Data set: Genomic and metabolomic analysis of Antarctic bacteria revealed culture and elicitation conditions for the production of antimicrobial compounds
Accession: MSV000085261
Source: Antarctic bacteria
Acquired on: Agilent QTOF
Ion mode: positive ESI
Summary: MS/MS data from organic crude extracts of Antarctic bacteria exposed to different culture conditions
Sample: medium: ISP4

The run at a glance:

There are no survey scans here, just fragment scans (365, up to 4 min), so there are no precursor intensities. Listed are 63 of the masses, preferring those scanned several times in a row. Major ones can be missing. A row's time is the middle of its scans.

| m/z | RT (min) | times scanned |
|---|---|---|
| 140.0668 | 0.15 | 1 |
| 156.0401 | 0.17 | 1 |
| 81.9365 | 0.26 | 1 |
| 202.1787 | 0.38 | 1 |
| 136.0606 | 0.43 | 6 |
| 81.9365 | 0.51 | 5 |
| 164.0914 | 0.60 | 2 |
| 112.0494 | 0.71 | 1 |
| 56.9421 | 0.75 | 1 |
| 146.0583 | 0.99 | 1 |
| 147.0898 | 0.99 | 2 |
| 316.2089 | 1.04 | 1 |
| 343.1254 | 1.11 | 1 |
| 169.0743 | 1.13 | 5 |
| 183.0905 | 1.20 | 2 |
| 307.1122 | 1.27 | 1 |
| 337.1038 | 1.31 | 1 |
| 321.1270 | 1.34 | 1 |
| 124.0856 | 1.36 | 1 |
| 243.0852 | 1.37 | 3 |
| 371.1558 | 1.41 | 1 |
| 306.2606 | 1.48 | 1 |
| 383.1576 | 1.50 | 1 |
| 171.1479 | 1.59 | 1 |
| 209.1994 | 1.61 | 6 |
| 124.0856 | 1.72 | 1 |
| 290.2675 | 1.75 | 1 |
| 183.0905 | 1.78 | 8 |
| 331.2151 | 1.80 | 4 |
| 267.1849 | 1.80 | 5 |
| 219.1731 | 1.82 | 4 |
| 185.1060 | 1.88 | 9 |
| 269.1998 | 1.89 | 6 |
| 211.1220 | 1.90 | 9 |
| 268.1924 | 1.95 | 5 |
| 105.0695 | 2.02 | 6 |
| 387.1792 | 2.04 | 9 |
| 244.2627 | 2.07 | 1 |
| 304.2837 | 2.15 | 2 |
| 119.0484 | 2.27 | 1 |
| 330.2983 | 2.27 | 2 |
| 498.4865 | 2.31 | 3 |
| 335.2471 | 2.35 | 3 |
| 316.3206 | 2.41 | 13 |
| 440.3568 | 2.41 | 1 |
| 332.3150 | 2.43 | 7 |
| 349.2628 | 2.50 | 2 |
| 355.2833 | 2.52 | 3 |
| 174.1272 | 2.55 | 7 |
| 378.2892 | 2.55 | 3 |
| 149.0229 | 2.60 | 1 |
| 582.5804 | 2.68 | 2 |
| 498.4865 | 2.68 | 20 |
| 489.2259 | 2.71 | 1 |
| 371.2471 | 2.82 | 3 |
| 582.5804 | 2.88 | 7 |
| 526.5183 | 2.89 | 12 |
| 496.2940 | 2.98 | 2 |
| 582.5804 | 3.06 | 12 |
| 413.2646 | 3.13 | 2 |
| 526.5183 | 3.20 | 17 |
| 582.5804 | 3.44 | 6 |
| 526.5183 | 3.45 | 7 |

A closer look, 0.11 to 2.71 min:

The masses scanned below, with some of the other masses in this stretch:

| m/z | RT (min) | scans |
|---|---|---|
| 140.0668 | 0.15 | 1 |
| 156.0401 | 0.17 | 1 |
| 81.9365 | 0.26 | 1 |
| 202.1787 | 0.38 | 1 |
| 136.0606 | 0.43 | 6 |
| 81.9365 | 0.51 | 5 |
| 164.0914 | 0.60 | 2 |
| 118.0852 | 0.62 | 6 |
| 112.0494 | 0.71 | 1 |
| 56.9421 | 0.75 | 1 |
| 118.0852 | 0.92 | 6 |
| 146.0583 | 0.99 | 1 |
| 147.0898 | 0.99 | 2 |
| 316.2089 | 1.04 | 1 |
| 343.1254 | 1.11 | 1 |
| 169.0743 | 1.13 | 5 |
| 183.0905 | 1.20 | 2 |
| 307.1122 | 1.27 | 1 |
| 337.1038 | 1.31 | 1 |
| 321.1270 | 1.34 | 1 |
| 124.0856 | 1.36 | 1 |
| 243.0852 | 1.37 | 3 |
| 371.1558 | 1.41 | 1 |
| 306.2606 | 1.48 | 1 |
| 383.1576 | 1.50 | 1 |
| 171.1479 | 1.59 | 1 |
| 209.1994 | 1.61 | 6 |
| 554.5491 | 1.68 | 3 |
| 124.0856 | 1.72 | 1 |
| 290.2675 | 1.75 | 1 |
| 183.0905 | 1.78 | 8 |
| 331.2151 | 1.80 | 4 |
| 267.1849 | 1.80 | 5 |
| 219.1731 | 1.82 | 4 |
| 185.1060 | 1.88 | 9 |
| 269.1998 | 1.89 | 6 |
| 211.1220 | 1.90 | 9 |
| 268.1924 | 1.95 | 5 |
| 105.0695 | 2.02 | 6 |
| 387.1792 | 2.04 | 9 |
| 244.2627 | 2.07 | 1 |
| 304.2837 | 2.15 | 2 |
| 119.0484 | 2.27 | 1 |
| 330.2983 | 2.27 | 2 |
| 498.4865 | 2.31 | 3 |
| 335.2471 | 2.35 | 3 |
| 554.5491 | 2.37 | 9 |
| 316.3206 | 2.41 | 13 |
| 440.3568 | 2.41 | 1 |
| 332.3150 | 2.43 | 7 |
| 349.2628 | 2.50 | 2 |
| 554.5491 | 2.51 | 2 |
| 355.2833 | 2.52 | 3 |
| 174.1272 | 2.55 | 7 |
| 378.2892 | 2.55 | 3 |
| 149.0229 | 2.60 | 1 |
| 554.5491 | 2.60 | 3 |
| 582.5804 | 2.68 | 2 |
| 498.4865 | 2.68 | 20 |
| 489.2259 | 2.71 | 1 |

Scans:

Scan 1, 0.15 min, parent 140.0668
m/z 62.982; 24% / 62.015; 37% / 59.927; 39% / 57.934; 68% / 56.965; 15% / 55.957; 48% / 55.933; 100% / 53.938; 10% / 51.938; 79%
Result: Composition C5H11NNaO2+; not identified further. This ion alone may not settle the call. Some main peaks are unassigned, so the spectrum may be mixed.

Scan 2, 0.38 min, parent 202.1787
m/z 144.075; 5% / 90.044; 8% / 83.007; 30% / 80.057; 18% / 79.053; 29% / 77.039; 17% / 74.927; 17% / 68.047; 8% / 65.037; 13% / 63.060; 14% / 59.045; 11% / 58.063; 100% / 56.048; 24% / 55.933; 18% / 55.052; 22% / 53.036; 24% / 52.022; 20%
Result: Best ion formula, uncertain: C11H24NO2+. Some main peaks are unassigned, so the spectrum may be mixed.

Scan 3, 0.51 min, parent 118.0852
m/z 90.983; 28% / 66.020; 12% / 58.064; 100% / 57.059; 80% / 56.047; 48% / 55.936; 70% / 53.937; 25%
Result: Composition C5H12NO2+; not identified further. A better scan would help confirm this. Some main peaks are unassigned, so the spectrum may be mixed.

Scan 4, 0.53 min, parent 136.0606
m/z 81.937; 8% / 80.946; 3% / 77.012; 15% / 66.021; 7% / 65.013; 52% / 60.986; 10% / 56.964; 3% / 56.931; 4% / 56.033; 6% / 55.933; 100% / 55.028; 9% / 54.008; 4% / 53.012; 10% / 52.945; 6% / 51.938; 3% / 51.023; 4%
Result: Best ion formula, uncertain: C5H6N5+. Some main peaks are unassigned, so the spectrum may be mixed.

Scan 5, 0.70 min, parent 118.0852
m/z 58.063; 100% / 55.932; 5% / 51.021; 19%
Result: Composition C5H12NO2+; not identified further. A better scan would help confirm this. Some main peaks are unassigned, so the spectrum may be mixed.

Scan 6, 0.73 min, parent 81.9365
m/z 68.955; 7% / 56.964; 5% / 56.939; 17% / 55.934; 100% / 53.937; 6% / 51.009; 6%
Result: Likely inorganic or metal-containing ion.

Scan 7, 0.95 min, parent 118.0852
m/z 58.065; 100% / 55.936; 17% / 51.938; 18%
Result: Composition C5H12NO2+; not identified further. Class: Carboxylic acids and derivatives.
Fragment ions: 58.065: C3H8N+ (loss of C2H4O2)

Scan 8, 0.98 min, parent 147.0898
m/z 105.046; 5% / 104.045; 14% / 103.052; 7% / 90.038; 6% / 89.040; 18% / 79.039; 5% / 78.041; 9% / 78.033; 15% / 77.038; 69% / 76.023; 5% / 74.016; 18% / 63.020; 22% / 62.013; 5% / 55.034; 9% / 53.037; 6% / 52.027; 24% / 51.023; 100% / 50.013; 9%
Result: Likely formula C9H10N2 ([M+H]+, ion C9H11N2+). A better scan would help confirm this.
Fragment ions: 78.033: C5H4N+ (loss of C4H7N); 77.038: C6H5+ (loss of C3H6N2); 53.037: C4H5+ (loss of C5H6N2); 51.023: C4H3+ (loss of C5H8N2)
Structure candidates for C9H10N2 [M+H]+, most likely first: Dimethylbenzimidazole, Cc1cc2nc[nH]c2cc1C, p=0.43; 1,3-Dimethylpyrrolo[1,2-a]pyrazine, Cc1cn2cccc2c(C)n1, p=0.05; 3,4-Dimethylpyrrolo[1,2-a]pyrazine, Cc1ncc2cccn2c1C, p=0.04; other, p=0.48

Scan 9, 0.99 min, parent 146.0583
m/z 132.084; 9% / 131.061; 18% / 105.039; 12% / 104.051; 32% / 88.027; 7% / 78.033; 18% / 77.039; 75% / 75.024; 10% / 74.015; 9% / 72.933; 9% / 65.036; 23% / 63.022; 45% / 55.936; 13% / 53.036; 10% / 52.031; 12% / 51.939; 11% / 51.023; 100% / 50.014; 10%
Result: Composition C9H8NO+; not identified further. A better scan would help confirm this.
Fragment ions: 78.033: C5H4N+ (loss of C4H4O); 77.039: C6H5+ (loss of C3H3NO); 63.022: C5H3+ (loss of C4H5NO); 51.023: C4H3+ (loss of C5H5NO)

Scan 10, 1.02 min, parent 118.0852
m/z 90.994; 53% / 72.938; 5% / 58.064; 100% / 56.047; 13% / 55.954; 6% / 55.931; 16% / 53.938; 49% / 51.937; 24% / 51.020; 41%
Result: Composition C5H12NO2+; not identified further. A better scan would help confirm this. Some main peaks are unassigned, so the spectrum may be mixed.

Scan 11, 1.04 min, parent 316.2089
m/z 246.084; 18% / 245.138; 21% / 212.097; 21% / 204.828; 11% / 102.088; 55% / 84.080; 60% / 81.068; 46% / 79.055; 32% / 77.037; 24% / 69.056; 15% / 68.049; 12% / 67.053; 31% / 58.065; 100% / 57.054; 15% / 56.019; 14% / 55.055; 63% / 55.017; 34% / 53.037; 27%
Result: Likely formula C16H29NO5 ([M+H]+, ion C16H30NO5+).
Fragment ions: 245.138: C12H21O5+ (loss of C4H9N); 84.080: C5H10N+; 81.068: C6H9+; 79.055: C6H7+; 68.049: C4H6N+; 67.053: C5H7+; 58.065: C3H8N+; 55.055: C4H7+; 55.017: C3H3O+; 53.037: C4H5+

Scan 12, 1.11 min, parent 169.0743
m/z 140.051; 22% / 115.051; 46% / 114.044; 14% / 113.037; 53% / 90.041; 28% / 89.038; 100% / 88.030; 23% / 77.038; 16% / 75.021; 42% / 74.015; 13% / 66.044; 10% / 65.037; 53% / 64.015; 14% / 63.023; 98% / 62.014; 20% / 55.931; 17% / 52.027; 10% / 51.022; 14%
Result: Tentatively Norharman, c1ccc2c(c1)[nH]c1cnccc12 (C11H8N2, [M+H]+).
Fragment ions: 113.037: C9H5+ (loss of C2H4N2); 89.038: C7H5+ (loss of C4H4N2); 77.038: C6H5+ (loss of C5H4N2); 65.037: C5H5+ (loss of C6H4N2); 63.023: C5H3+ (loss of C6H6N2); 51.022: C4H3+ (loss of C7H6N2)
Structure candidates for C11H8N2 [M+H]+, most likely first: Norharman, c1ccc2c(c1)[nH]c1cnccc12, p=0.53; C1=Cc2c[nH]c3cccc(c23)C=N1, p=0.04; other, p=0.43

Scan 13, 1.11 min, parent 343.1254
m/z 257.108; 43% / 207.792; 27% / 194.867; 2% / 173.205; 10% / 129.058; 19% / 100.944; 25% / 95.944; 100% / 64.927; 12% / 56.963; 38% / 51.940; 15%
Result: Best ion formula, uncertain: C16H20N2NaO5+. This ion alone may not settle the call. Some main peaks are unassigned, so the spectrum may be mixed.

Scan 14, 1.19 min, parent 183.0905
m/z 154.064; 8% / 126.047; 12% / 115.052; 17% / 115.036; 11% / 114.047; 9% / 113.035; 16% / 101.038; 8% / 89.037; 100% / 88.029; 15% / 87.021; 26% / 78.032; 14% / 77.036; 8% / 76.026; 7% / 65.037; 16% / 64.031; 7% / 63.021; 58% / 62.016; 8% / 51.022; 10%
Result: Composition C12H11N2+; not identified further. Some main peaks are unassigned, so the spectrum may be mixed.

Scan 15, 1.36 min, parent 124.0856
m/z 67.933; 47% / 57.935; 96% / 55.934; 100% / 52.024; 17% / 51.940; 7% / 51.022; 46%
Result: Likely inorganic or metal-containing ion.

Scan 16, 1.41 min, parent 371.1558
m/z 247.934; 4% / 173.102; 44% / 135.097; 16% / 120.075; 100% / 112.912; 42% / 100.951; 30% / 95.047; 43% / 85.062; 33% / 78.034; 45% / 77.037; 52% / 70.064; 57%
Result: Fragments with one fitting formula: 78.034 C5H4N+, 70.064 C4H8N+. Possible markers: 70.064 (proline immonium).

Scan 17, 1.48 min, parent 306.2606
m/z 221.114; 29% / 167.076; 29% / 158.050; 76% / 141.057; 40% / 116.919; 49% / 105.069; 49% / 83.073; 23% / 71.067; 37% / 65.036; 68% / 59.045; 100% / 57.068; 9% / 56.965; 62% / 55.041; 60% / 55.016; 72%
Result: Best ion formula, uncertain: C16H36NO4+. A better scan would help confirm this. Some main peaks are unassigned, so the spectrum may be mixed.

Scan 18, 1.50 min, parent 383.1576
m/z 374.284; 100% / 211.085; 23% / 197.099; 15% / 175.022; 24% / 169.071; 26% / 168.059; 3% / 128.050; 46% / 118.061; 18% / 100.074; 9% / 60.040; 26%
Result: Best ion formula, uncertain: C16H24N5O4S+. What was isolated is the M+1 isotope of that ion.

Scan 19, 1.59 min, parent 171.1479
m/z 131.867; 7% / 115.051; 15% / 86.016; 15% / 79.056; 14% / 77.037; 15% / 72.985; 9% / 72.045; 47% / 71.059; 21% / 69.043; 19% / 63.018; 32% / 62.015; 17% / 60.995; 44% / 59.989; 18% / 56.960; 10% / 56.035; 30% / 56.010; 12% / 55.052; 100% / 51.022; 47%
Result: Best ion formula, uncertain: C9H19N2O+. A better scan would help confirm this. Some main peaks are unassigned, so the spectrum may be mixed.

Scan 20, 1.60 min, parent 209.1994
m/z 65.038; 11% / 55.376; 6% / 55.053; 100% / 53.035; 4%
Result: Best ion formula, uncertain: C13H25N2+.
Fragment ions: 65.038: C5H5+ (loss of C8H20N2); 55.053: C4H7+ (loss of C9H18N2)

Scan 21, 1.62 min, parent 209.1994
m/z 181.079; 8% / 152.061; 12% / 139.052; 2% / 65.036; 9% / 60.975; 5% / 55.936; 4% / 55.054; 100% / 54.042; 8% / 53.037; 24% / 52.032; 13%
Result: Best ion formula, uncertain: C13H25N2+.
Fragment ions: 55.054: C4H7+ (loss of C9H18N2); 53.037: C4H5+ (loss of C9H20N2)

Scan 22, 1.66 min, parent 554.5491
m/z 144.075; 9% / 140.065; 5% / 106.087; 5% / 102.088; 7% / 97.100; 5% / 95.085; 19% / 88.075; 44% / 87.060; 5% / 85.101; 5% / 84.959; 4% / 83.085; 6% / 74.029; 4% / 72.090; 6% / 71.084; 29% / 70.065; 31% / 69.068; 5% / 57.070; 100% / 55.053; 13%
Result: Best ion formula, uncertain: C35H72NO3+.
Fragment ions: 97.100: C7H13+; 95.085: C7H11+; 85.101: C6H13+; 83.085: C6H11+; 71.084: C5H11+; 57.070: C4H9+; 55.053: C4H7+

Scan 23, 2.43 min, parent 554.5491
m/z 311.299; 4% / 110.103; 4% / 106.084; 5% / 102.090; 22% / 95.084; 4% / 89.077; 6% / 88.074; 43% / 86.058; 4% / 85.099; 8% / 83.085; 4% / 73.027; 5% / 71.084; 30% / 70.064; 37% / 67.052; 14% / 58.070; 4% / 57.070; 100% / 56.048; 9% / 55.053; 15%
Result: Best ion formula, uncertain: C35H72NO3+.
Fragment ions: 95.084: C7H11+; 83.085: C6H11+; 73.027: C3H5O2+; 71.084: C5H11+; 57.070: C4H9+; 55.053: C4H7+

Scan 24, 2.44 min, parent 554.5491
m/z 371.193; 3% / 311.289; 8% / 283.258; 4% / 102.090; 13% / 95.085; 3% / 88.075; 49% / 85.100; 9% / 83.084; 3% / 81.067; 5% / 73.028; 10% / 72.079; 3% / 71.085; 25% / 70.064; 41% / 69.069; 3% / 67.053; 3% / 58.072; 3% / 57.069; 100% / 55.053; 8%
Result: Best ion formula, uncertain: C35H72NO3+.
Fragment ions: 85.100: C6H13+; 73.028: C3H5O2+; 71.085: C5H11+; 57.069: C4H9+; 55.053: C4H7+

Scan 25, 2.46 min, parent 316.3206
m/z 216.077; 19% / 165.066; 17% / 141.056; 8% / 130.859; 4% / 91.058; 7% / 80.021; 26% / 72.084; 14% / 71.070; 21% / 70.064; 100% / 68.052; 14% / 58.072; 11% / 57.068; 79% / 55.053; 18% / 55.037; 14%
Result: Composition C19H42NO2+; not identified further. A better scan would help confirm this. Some main peaks are unassigned, so the spectrum may be mixed.

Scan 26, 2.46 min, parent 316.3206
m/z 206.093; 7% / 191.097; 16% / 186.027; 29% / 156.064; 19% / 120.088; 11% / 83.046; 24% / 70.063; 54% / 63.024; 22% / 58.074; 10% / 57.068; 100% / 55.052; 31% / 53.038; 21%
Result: Composition C19H42NO2+; not identified further. A better scan would help confirm this. Some main peaks are unassigned, so the spectrum may be mixed.

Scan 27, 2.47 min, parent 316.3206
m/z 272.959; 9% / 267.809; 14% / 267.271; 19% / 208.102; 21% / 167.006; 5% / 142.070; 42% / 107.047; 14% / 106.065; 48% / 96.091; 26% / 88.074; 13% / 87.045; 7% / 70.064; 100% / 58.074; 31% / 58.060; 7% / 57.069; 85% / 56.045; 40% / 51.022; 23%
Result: Composition C19H42NO2+; not identified further.

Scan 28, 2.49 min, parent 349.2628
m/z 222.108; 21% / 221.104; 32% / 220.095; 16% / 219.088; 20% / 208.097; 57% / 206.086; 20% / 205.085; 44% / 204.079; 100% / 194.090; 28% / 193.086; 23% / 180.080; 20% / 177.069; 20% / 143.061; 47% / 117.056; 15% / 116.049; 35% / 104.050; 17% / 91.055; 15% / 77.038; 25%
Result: Likely formula C24H32N2 ([M+H]+, ion C24H33N2+).

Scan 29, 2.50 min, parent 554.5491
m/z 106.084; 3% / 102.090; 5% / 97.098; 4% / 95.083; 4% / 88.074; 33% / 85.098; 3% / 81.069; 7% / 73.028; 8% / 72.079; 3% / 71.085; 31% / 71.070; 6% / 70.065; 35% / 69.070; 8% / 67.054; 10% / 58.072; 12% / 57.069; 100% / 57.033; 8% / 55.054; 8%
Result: Best ion formula, uncertain: C35H72NO3+.
Fragment ions: 81.069: C6H9+; 73.028: C3H5O2+; 71.085: C5H11+; 69.070: C5H9+; 67.054: C5H7+; 57.069: C4H9+; 57.033: C3H5O+; 55.054: C4H7+

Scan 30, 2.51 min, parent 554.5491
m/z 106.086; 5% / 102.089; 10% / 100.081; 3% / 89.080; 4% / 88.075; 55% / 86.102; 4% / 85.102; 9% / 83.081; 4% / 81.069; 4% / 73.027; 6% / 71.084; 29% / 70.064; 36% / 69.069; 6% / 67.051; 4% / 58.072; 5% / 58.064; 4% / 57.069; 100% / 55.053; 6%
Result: Best ion formula, uncertain: C35H72NO3+.
Fragment ions: 85.102: C6H13+; 81.069: C6H9+; 73.027: C3H5O2+; 71.084: C5H11+; 69.069: C5H9+; 57.069: C4H9+; 55.053: C4H7+

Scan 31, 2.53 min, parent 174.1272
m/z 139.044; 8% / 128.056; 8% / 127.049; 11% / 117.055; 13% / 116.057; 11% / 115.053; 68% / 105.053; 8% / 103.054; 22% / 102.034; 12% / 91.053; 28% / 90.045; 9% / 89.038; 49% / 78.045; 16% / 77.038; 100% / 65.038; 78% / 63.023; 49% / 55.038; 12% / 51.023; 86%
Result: Tentatively 2,2,4-Trimethyl-1,2-dihydroquinoline, CC1=CC(C)(C)Nc2ccccc21 (C12H15N, [M+H]+).
Fragment ions: 115.053: C9H7+ (loss of C3H9N); 103.054: C8H7+ (loss of C4H9N); 102.034: C7H4N+ (loss of C5H12); 91.053: C7H7+ (loss of C5H9N); 89.038: C7H5+ (loss of C5H11N); 77.038: C6H5+ (loss of C6H11N); 65.038: C5H5+ (loss of C7H11N); 63.023: C5H3+ (loss of C7H13N); 51.023: C4H3+ (loss of C8H13N)
Structure candidates for C12H15N [M+H]+, most likely first: 2,2,4-Trimethyl-1,2-dihydroquinoline, CC1=CC(C)(C)Nc2ccccc21, p=0.56; other, p=0.44

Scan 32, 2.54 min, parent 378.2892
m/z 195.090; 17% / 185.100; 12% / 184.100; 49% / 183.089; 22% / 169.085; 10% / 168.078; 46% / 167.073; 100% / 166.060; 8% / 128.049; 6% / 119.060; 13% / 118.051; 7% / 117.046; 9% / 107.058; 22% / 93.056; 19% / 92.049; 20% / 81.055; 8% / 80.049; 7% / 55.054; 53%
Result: Fragments with one fitting formula: 128.049 C9H6N+, 55.054 C4H7+.

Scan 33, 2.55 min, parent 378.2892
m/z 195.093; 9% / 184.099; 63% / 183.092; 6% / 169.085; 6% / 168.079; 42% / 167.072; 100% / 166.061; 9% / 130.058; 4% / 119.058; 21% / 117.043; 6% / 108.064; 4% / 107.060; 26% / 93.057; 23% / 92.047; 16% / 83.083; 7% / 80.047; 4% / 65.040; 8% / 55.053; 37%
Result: Fragments with one fitting formula: 65.040 C5H5+, 55.053 C4H7+.

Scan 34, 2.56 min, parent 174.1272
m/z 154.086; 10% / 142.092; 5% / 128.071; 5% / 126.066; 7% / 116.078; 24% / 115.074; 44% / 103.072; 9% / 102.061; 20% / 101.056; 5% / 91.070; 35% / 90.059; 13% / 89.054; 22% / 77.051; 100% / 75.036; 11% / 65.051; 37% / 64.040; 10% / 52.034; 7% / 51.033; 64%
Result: Composition C12H16N+; not identified further. A better scan would help confirm this. Some main peaks are unassigned, so the spectrum may be mixed.

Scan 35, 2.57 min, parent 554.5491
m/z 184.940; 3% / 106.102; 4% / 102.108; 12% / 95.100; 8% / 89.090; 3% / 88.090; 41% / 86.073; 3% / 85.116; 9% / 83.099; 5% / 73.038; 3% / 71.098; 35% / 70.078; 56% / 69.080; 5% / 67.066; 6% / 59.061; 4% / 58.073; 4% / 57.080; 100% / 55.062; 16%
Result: Best ion formula, uncertain: C35H72NO3+. A better scan would help confirm this. Some main peaks are unassigned, so the spectrum may be mixed.

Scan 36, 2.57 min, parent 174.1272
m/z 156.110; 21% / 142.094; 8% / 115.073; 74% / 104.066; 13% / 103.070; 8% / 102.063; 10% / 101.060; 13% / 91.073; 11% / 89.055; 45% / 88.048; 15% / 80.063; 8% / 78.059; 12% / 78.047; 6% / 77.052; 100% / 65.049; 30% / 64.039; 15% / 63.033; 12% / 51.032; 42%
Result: Composition C12H16N+; not identified further. A better scan would help confirm this. Some main peaks are unassigned, so the spectrum may be mixed.

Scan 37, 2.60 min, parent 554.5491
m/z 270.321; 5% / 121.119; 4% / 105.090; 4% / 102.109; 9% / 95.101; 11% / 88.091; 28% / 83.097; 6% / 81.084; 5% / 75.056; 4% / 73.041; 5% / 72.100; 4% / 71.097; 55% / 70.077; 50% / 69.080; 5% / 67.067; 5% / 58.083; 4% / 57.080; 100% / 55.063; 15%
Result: Best ion formula, uncertain: C35H72NO3+. A better scan would help confirm this. Some main peaks are unassigned, so the spectrum may be mixed.

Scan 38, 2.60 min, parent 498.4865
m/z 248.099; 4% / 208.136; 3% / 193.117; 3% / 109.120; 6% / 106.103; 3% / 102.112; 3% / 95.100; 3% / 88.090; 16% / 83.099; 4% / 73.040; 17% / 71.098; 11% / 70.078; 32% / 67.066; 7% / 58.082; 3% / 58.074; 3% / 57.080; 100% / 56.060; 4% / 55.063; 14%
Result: Composition C31H64NO3+; not identified further. A better scan would help confirm this. Some main peaks are unassigned, so the spectrum may be mixed.

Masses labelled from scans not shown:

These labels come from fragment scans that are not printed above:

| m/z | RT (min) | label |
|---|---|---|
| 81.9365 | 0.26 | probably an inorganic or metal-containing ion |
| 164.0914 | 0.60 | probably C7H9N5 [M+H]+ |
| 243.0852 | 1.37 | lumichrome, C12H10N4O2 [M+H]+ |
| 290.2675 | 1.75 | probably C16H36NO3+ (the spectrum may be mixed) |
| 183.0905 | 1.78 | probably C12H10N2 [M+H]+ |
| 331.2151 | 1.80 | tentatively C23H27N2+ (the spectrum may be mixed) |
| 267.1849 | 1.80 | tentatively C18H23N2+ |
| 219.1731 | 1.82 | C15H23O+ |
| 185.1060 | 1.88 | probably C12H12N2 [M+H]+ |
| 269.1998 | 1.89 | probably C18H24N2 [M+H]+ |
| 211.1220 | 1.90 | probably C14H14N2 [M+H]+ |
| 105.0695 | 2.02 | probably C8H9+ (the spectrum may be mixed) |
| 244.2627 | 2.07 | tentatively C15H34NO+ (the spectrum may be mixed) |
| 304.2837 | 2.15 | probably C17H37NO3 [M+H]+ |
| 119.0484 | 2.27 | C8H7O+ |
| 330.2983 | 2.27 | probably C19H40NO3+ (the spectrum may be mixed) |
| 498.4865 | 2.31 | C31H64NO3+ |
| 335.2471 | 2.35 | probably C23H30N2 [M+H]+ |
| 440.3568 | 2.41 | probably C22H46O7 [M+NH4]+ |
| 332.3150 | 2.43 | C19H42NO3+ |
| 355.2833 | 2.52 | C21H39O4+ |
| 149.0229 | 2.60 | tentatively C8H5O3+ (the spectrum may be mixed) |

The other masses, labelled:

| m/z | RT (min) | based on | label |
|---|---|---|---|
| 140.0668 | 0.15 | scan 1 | probably C5H11NNaO2+ (the spectrum may be mixed) |
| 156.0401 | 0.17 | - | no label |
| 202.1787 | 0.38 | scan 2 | tentatively C11H24NO2+ (the spectrum may be mixed) |
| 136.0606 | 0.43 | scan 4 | tentatively C5H6N5+ (the spectrum may be mixed) |
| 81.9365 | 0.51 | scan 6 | probably an inorganic or metal-containing ion |
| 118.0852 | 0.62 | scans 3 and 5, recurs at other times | probably C5H12NO2+ (the spectrum may be mixed) (perhaps background, or a peak's tail) |
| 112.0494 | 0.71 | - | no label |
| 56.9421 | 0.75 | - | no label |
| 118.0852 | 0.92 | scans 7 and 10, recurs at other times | C5H12NO2+ (perhaps background, or a peak's tail) |
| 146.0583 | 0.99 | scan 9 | probably C9H8NO+ |
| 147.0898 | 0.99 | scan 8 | probably C9H10N2 [M+H]+ |
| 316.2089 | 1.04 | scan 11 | probably C16H29NO5 [M+H]+ |
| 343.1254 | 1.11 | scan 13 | tentatively C16H20N2NaO5+ (the spectrum may be mixed) |
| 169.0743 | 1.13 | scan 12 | tentatively Norharman, C11H8N2 [M+H]+ |
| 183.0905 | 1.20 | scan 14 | probably C12H11N2+ (the spectrum may be mixed) |
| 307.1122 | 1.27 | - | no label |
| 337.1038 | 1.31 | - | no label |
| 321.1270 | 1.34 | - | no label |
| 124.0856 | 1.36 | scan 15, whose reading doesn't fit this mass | no label |
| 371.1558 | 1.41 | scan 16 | no label |
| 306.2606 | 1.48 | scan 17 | tentatively C16H36NO4+ (the spectrum may be mixed) |
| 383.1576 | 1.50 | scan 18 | perhaps an isotope peak of C16H24N5O4S+ |
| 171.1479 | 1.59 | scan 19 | tentatively C9H19N2O+ (the spectrum may be mixed) |
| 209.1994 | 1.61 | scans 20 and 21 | tentatively C13H25N2+ |
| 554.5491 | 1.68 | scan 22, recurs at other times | tentatively C35H72NO3+ (perhaps background, or a peak's tail) |
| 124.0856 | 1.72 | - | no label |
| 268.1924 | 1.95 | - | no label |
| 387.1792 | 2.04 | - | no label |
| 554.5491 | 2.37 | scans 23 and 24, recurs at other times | tentatively C35H72NO3+ (perhaps background, or a peak's tail) |
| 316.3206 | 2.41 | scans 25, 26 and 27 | probably C19H42NO2+ (the spectrum may be mixed) |
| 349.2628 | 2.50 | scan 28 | probably C24H32N2 [M+H]+ |
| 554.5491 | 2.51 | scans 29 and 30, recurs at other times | tentatively C35H72NO3+ (perhaps background, or a peak's tail) |
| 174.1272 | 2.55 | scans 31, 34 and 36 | tentatively 2,2,4-Trimethyl-1,2-dihydroquinoline, C12H15N [M+H]+, usually a lab contaminant |
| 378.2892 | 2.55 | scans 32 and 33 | no label |
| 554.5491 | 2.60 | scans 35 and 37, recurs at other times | tentatively C35H72NO3+ (the spectrum may be mixed) (perhaps background, or a peak's tail) |
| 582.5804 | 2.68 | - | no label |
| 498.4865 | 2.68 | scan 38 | probably C31H64NO3+ (the spectrum may be mixed) |
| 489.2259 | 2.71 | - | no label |